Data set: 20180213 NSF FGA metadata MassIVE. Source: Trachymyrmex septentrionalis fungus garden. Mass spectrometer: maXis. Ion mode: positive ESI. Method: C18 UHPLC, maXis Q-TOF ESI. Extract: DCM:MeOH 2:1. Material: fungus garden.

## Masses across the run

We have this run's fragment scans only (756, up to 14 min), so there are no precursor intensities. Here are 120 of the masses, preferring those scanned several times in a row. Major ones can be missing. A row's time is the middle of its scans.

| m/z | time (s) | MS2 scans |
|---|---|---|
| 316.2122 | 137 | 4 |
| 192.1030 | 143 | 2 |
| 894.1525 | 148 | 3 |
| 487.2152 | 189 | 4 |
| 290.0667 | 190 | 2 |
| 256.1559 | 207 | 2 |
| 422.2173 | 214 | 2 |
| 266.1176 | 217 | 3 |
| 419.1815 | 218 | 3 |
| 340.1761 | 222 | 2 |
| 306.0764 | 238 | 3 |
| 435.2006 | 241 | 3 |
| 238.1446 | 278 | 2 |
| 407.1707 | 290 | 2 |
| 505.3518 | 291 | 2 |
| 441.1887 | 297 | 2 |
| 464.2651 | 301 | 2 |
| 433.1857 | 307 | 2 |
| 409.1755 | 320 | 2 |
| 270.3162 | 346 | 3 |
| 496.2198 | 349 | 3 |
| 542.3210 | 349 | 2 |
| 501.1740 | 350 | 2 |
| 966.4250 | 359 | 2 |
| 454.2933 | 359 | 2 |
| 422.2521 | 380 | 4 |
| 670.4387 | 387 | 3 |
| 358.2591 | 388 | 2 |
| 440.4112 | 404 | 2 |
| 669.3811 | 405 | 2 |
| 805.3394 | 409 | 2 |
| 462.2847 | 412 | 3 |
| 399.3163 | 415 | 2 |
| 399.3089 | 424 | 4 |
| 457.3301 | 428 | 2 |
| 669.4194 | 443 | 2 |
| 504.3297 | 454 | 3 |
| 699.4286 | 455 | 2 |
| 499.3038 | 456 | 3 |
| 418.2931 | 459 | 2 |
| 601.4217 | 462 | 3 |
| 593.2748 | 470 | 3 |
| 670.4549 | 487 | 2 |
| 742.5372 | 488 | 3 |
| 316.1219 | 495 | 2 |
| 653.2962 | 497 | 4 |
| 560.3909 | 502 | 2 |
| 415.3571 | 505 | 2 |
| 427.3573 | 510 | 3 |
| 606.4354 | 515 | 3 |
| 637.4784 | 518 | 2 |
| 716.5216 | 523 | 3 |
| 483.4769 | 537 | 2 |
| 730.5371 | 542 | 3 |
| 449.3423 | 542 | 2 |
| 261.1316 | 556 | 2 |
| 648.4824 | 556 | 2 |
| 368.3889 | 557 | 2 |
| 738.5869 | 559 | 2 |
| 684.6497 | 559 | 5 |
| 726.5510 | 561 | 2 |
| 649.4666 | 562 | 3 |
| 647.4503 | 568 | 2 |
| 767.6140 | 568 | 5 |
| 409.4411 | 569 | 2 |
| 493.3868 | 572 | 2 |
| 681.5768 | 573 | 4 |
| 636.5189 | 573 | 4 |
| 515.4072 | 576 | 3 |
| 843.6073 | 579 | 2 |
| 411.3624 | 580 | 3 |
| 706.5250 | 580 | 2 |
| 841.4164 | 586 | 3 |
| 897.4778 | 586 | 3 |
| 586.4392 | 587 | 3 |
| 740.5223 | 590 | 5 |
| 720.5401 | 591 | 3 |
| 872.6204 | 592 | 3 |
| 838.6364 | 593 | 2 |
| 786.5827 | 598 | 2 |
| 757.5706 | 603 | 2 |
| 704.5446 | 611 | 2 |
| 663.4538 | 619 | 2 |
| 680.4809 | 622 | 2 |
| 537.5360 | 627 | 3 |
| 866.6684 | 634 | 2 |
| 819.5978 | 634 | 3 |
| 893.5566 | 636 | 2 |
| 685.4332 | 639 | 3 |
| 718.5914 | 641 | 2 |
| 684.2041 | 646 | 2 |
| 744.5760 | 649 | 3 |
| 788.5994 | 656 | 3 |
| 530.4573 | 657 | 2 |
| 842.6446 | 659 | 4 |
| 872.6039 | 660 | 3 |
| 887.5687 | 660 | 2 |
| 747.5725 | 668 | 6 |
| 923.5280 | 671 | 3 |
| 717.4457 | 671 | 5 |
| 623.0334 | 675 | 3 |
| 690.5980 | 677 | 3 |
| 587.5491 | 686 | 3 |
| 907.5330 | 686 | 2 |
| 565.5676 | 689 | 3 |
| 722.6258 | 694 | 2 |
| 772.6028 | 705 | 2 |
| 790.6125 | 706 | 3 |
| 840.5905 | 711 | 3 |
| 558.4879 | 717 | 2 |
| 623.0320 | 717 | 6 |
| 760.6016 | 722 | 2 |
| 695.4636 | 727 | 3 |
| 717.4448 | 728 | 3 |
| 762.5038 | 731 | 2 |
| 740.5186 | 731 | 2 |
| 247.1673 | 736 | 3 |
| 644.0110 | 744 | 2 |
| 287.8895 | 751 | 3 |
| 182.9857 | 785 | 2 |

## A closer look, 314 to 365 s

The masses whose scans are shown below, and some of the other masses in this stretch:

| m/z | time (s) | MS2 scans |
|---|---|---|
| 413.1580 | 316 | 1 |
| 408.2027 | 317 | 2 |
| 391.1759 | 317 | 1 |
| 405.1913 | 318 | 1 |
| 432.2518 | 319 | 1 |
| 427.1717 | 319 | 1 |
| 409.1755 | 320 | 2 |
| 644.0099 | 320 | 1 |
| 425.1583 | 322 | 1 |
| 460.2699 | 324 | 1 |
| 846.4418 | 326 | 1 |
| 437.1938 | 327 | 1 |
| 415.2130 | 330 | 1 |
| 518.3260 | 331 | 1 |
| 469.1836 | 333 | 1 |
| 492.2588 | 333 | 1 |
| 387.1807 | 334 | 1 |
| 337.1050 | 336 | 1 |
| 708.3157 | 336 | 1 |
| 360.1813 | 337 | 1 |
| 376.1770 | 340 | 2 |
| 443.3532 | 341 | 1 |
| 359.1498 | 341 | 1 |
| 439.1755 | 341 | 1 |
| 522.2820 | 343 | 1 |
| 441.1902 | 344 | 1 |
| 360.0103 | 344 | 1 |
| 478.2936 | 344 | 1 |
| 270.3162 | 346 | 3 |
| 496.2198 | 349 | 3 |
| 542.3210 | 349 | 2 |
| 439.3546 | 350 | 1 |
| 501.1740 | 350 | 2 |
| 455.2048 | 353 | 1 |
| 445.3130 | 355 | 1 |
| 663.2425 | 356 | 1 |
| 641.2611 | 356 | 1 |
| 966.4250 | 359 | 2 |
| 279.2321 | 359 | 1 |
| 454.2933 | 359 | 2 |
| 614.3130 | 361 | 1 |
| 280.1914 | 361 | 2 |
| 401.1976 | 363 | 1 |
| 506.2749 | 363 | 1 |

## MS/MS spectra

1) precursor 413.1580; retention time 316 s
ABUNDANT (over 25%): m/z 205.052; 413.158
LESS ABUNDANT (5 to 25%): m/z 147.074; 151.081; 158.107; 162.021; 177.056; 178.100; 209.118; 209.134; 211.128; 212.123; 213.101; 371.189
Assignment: Tentative composition C21H26NaO7+. This ion alone may not settle the call.

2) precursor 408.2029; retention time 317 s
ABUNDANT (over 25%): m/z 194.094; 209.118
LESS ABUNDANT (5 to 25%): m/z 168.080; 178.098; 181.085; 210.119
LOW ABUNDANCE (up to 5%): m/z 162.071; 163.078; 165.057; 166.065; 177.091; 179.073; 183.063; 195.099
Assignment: Tentative composition C21H30NO7+. Confidence 0.88. Class: Benzene and substituted derivatives.
Annotated peaks:
209.118: C12H17O3+ (loss of C9H13NO4)
194.094: C14H12N+
181.085: C10H13O3+
168.080: C12H10N+

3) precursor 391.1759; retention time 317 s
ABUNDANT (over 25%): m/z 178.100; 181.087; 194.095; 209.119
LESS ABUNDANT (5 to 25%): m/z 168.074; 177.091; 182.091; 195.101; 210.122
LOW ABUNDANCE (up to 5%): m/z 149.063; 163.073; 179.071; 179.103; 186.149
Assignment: Tentative composition C21H27O7+. This ion alone may not settle the call.

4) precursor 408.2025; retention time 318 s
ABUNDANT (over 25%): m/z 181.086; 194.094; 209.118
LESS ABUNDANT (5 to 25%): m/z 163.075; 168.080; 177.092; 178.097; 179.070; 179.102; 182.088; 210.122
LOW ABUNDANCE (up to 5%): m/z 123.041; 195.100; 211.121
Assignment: Level 3: related to the [M+NH4]+ ion of 3-methoxy-4-[1-(3,4,5-trimethoxyphenyl)propan-2-yloxy]benzaldehyde, COc1cc(C=O)ccc1OC(C)Cc1cc(OC)c(OC)c(OC)c1, with +CH2O (+30.0106 Da). Formula C21H26O7, [M+NH4]+. The formula is firmer than the structure.
Annotated peaks:
209.118: C12H17O3+ (loss of C9H13NO4)
181.086: C10H13O3+
179.070: C10H11O3+
168.080: C12H10N+
163.075: C10H11O2+

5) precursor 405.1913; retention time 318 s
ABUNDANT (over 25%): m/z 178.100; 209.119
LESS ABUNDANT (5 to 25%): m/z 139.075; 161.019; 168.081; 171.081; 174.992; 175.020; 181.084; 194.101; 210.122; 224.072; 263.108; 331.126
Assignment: Tentative composition C22H30ClN2O3+. Confidence 0.58.
Structure candidates for C22H29ClN2O3 [M+H]+, most likely first:
COc1cc(CCCN2CCN(c3ccccc3Cl)CC2)cc(OC)c1OC: 0.48
none of these: 0.52
Annotated peaks:
178.100: C8H17ClNO+
171.081: C12H11O+
168.081: C12H10N+
139.075: C8H11O2+

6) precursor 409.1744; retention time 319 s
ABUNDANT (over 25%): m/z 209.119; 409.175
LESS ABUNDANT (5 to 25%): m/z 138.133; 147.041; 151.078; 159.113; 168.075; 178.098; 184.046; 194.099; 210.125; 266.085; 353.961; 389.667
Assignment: Not annotated.

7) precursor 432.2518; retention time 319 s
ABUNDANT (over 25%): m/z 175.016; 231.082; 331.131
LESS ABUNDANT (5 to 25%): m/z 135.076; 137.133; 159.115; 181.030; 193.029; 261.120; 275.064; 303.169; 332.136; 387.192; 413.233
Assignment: Precursor loses C2H7N to 387.192. Small ions: 137.133 C10H17+.

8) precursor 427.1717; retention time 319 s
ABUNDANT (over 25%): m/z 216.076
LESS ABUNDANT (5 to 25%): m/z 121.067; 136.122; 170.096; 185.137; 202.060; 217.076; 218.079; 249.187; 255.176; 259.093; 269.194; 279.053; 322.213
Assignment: Ion C22H28NaO7+, likely [M+Na]+ of C22H28O7; structure open.

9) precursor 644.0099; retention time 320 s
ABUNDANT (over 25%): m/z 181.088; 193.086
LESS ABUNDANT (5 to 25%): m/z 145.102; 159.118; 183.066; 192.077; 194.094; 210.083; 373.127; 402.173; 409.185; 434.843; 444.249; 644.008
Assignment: Small ions: 159.118 C12H15+, 145.102 C11H13+.

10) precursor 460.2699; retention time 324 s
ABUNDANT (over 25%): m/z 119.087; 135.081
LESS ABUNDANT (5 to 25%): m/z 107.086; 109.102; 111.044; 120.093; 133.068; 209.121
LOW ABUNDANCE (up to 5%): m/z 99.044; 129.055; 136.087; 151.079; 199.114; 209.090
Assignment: Tentative composition C25H35N5NaO2+. A better scan would help confirm this.

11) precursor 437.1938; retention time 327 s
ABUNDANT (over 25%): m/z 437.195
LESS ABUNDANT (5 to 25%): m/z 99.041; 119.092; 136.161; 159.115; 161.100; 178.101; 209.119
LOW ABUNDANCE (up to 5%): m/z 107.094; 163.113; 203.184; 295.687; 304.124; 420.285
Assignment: Ion formula C24H30NaO6+; adduct and structure open. This ion alone may not settle the call.

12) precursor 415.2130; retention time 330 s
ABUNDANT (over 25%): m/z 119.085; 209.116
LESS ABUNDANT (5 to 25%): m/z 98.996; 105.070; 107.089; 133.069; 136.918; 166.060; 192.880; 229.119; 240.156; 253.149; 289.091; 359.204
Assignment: Tentative composition C24H31O6+.

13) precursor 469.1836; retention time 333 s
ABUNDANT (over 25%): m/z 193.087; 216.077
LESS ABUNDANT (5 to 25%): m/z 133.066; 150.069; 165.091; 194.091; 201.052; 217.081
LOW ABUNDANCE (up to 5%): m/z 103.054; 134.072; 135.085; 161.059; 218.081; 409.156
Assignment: Ion C24H30NaO8+, likely [M+Na]+ of C24H30O8; structure open.

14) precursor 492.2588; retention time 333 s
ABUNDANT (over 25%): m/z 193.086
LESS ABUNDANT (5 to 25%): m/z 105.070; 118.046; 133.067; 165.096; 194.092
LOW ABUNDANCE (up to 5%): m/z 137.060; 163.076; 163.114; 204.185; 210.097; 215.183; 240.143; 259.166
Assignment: Ion formula C26H38NO8+; adduct and structure open. Confidence 0.98.
Annotated peaks:
193.086: C11H13O3+
137.060: C8H9O2+
105.070: C8H9+

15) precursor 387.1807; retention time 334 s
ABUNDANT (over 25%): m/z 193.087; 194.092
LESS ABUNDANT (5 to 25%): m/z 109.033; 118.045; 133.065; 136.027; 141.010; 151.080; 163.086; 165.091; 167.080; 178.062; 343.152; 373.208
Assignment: Tentative composition C22H27O6+. Confidence 0.85.
Structure candidates for C22H28O7 [M+H-H2O]+, most likely first:
C=CCc1cc(OC)c(OC(C)C(O)c2cc(OC)c(O)c(OC)c2)c(OC)c1: 0.20
C=CCc1cc(OC)c(OC(C)C(O)c2cc(O)c(OC)c(OC)c2)c(OC)c1: 0.06
none of these: 0.74
Annotated peaks:
343.152: C20H23O5+ (loss of C2H4O)
193.087: C11H13O3+ (loss of C11H14O3)
165.091: C10H13O2+
133.065: C9H9O+

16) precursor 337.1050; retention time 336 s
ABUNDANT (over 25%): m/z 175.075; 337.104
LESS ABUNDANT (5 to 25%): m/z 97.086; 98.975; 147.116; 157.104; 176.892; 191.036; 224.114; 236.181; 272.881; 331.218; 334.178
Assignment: Ion formula C18H18NaO5+; adduct and structure open. This ion alone may not settle the call.

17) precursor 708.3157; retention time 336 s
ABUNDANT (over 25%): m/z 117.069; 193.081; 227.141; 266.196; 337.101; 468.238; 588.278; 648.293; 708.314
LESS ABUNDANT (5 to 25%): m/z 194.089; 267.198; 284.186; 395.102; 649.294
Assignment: Precursor loses C2H4O2 to 648.293.

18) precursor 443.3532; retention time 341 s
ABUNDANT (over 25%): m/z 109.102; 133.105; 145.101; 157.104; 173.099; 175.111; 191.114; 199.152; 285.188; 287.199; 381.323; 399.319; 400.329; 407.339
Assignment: Tentative composition C29H47O3+. Some main peaks are unassigned, so the spectrum may be mixed.

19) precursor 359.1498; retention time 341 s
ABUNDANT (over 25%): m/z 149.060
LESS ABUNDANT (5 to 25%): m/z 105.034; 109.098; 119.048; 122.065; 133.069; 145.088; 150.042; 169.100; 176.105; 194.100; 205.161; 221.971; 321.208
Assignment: Tentatively Triethylene glycol dibenzoate, O=C(OCCOCCOCCOC(=O)c1ccccc1)c1ccccc1 (C20H22O6, [M+H]+). Confidence 0.60.
Structure candidates for C20H22O6 [M+H]+, most likely first:
Triethylene glycol dibenzoate, O=C(OCCOCCOCCOC(=O)c1ccccc1)c1ccccc1: 0.60
none of these: 0.40
Annotated peaks:
169.100: C13H13+ (loss of C7H10O6)
149.060: C9H9O2+
119.048: C8H7O+
105.034: C7H5O+

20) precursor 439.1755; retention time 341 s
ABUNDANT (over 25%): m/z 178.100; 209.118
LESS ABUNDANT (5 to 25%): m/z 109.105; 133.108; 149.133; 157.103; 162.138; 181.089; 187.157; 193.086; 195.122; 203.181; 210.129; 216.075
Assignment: Small ions: 149.133 C11H17+.

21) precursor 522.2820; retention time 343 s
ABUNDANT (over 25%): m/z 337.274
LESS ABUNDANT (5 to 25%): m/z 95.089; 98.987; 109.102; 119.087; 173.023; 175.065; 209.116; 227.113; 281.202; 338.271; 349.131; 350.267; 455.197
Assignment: Ion C24H45NO9P+, likely [M+H]+ of C24H44NO9P; structure open. Confidence 0.95. Class: Glycerophospholipids.
Annotated peaks:
350.267: C21H36NO3+ (loss of C3H9O6P)
337.274: C21H37O3+ (loss of C3H8NO6P)
209.116: C12H17O3+
109.102: C8H13+

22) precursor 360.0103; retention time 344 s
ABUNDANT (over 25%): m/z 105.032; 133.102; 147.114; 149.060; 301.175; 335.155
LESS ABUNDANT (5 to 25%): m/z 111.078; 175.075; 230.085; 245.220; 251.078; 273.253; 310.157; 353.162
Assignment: Small ions: 133.102 C10H13+.

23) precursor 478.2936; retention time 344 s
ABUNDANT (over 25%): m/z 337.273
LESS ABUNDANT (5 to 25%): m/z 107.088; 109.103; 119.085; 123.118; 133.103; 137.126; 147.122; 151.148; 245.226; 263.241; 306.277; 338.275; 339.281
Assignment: lysophosphatidylethanolamine; LPE 18:2; C23H44NO7P; [M+H]+.
Annotated peaks:
337.273: C21H37O3+ (loss of C2H8NO4P)
306.277: C20H36NO+ (loss of C3H9O6P)
245.226: C18H29+
151.148: C11H19+
119.085: C9H11+

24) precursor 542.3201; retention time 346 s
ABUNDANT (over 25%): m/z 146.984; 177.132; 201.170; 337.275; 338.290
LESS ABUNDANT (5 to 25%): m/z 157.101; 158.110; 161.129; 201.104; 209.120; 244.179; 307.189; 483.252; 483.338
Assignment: Tentatively the lipid LPC 20:5 (C28H48NO7P, [M+H]+). A better scan would help confirm this. Confidence 0.67.
Annotated peaks:
483.252: C25H40O7P+ (loss of C3H9N)
307.189: C18H27O4+
157.101: C12H13+
146.984: C4H4O4P+

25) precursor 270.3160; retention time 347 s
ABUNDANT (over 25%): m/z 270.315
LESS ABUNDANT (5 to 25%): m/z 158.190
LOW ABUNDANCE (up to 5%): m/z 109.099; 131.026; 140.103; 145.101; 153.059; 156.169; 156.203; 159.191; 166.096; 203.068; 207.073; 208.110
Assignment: Tentative composition C18H40N+.

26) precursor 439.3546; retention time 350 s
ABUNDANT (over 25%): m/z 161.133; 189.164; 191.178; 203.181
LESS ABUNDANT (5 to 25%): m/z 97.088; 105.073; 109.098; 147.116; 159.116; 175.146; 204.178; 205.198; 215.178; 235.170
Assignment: Ion formula C30H47O2+; adduct and structure open.

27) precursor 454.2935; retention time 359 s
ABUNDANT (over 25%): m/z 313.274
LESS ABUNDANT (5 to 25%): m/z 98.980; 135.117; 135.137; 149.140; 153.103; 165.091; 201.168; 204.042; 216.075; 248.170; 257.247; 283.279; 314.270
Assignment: [M+H]+ of LPE 16:0, C21H44NO7P (rule-based lipid annotation). The spectrum gives chain length, not branching or attachment site.
Annotated peaks:
314.270: C18H36NO3+ (loss of C3H9O4P)
313.274: C19H37O3+ (loss of C2H8NO4P)
257.247: C16H33O2+ (loss of C5H12NO5P)
165.091: C10H13O2+
135.117: C10H15+

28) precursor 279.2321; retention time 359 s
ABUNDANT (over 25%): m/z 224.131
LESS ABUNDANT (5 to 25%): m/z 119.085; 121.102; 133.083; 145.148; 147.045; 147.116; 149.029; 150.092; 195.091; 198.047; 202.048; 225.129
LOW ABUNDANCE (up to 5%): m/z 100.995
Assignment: Tentative composition C18H31O2+. Some main peaks are unassigned, so the spectrum may be mixed.

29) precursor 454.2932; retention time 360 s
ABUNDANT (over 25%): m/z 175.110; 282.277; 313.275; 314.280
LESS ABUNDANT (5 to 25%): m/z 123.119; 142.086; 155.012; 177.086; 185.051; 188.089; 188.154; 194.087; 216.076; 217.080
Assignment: LPE 16:0, C21H44NO7P, [M+H]+; lysophosphatidylethanolamine by its class-specific fragments.
Annotated peaks:
313.275: C19H37O3+ (loss of C2H8NO4P)
282.277: C18H36NO+ (loss of C3H9O6P)
142.086: C7H12NO2+

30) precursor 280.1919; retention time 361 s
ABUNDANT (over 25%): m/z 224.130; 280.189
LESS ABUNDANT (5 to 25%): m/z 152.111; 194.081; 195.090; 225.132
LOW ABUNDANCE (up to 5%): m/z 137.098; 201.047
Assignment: Ion formula C16H26NO3+; adduct and structure open. A better scan would help confirm this.

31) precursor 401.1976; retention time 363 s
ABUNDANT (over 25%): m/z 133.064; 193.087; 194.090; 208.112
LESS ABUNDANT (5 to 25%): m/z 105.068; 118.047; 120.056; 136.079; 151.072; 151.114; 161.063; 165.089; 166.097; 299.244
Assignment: Tentative composition C23H29O6+. Confidence 0.86.
Annotated peaks:
193.087: C11H13O3+
133.064: C9H9O+

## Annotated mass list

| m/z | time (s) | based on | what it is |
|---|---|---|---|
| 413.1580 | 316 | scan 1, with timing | probably [M+Na]+ of the molecule that gives 408.2027 (C21H26O7) |
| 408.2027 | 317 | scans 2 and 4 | probably C21H26O7 [M+NH4]+ |
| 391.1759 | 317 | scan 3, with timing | probably [M+H]+ of the molecule that gives 408.2027 (C21H26O7) |
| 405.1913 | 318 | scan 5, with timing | tentatively C22H30ClN2O3+, though it may just be [M+H]+ of the molecule that gives 427.1717 (C22H28O7) |
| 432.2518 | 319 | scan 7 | no label |
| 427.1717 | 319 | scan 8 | probably C22H28O7 [M+Na]+ |
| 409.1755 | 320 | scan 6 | no label |
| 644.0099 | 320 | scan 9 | no label |
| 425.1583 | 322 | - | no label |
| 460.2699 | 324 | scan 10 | tentatively C25H35N5NaO2+ |
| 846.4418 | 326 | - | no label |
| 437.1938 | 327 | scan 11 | probably C24H30NaO6+ |
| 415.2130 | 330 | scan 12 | tentatively C24H31O6+ |
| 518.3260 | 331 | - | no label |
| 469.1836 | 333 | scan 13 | probably C24H30O8 [M+Na]+ |
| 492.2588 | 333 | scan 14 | C26H38NO8+ |
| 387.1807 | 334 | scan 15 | tentatively C22H27O6+ |
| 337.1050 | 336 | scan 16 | probably C18H18NaO5+ |
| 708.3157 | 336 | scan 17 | no label |
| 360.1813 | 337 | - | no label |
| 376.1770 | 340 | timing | probably [M+NH4]+ of the molecule that gives 359.1498 (tentatively Triethylene glycol dibenzoate), usually a lab contaminant |
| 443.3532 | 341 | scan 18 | tentatively C29H47O3+ (the spectrum may be mixed) |
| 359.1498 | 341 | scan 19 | tentatively Triethylene glycol dibenzoate, C20H22O6 [M+H]+, usually a lab contaminant |
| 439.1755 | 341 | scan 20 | no label |
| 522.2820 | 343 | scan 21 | probably C24H44NO9P [M+H]+ |
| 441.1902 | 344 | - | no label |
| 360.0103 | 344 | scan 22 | no label |
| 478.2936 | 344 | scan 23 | LPE 18:2, C23H44NO7P [M+H]+ |
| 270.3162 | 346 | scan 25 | tentatively C18H40N+ |
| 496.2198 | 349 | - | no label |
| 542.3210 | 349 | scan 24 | tentatively LPC 20:5, C28H48NO7P [M+H]+ |
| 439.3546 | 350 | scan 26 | probably C30H47O2+ |
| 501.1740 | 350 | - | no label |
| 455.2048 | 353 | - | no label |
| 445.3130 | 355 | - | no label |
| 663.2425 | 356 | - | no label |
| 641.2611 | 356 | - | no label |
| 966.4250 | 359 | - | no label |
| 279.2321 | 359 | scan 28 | tentatively C18H31O2+ (the spectrum may be mixed) |
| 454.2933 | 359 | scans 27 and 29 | LPE 16:0, C21H44NO7P [M+H]+ |
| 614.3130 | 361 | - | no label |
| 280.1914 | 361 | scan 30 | probably C16H26NO3+ |
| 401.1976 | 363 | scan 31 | tentatively C23H29O6+ |
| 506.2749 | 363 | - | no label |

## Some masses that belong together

- At 317 s, 3 masses probably come from one molecule, C21H26O7: 408.2027 [M+NH4]+, 391.1759 [M+H]+ and 413.1580 [M+Na]+.
- At 341 s, 2 masses probably come from one molecule, tentatively Triethylene glycol dibenzoate (C20H22O6), usually a lab contaminant: 359.1498 [M+H]+ and 376.1770 [M+NH4]+.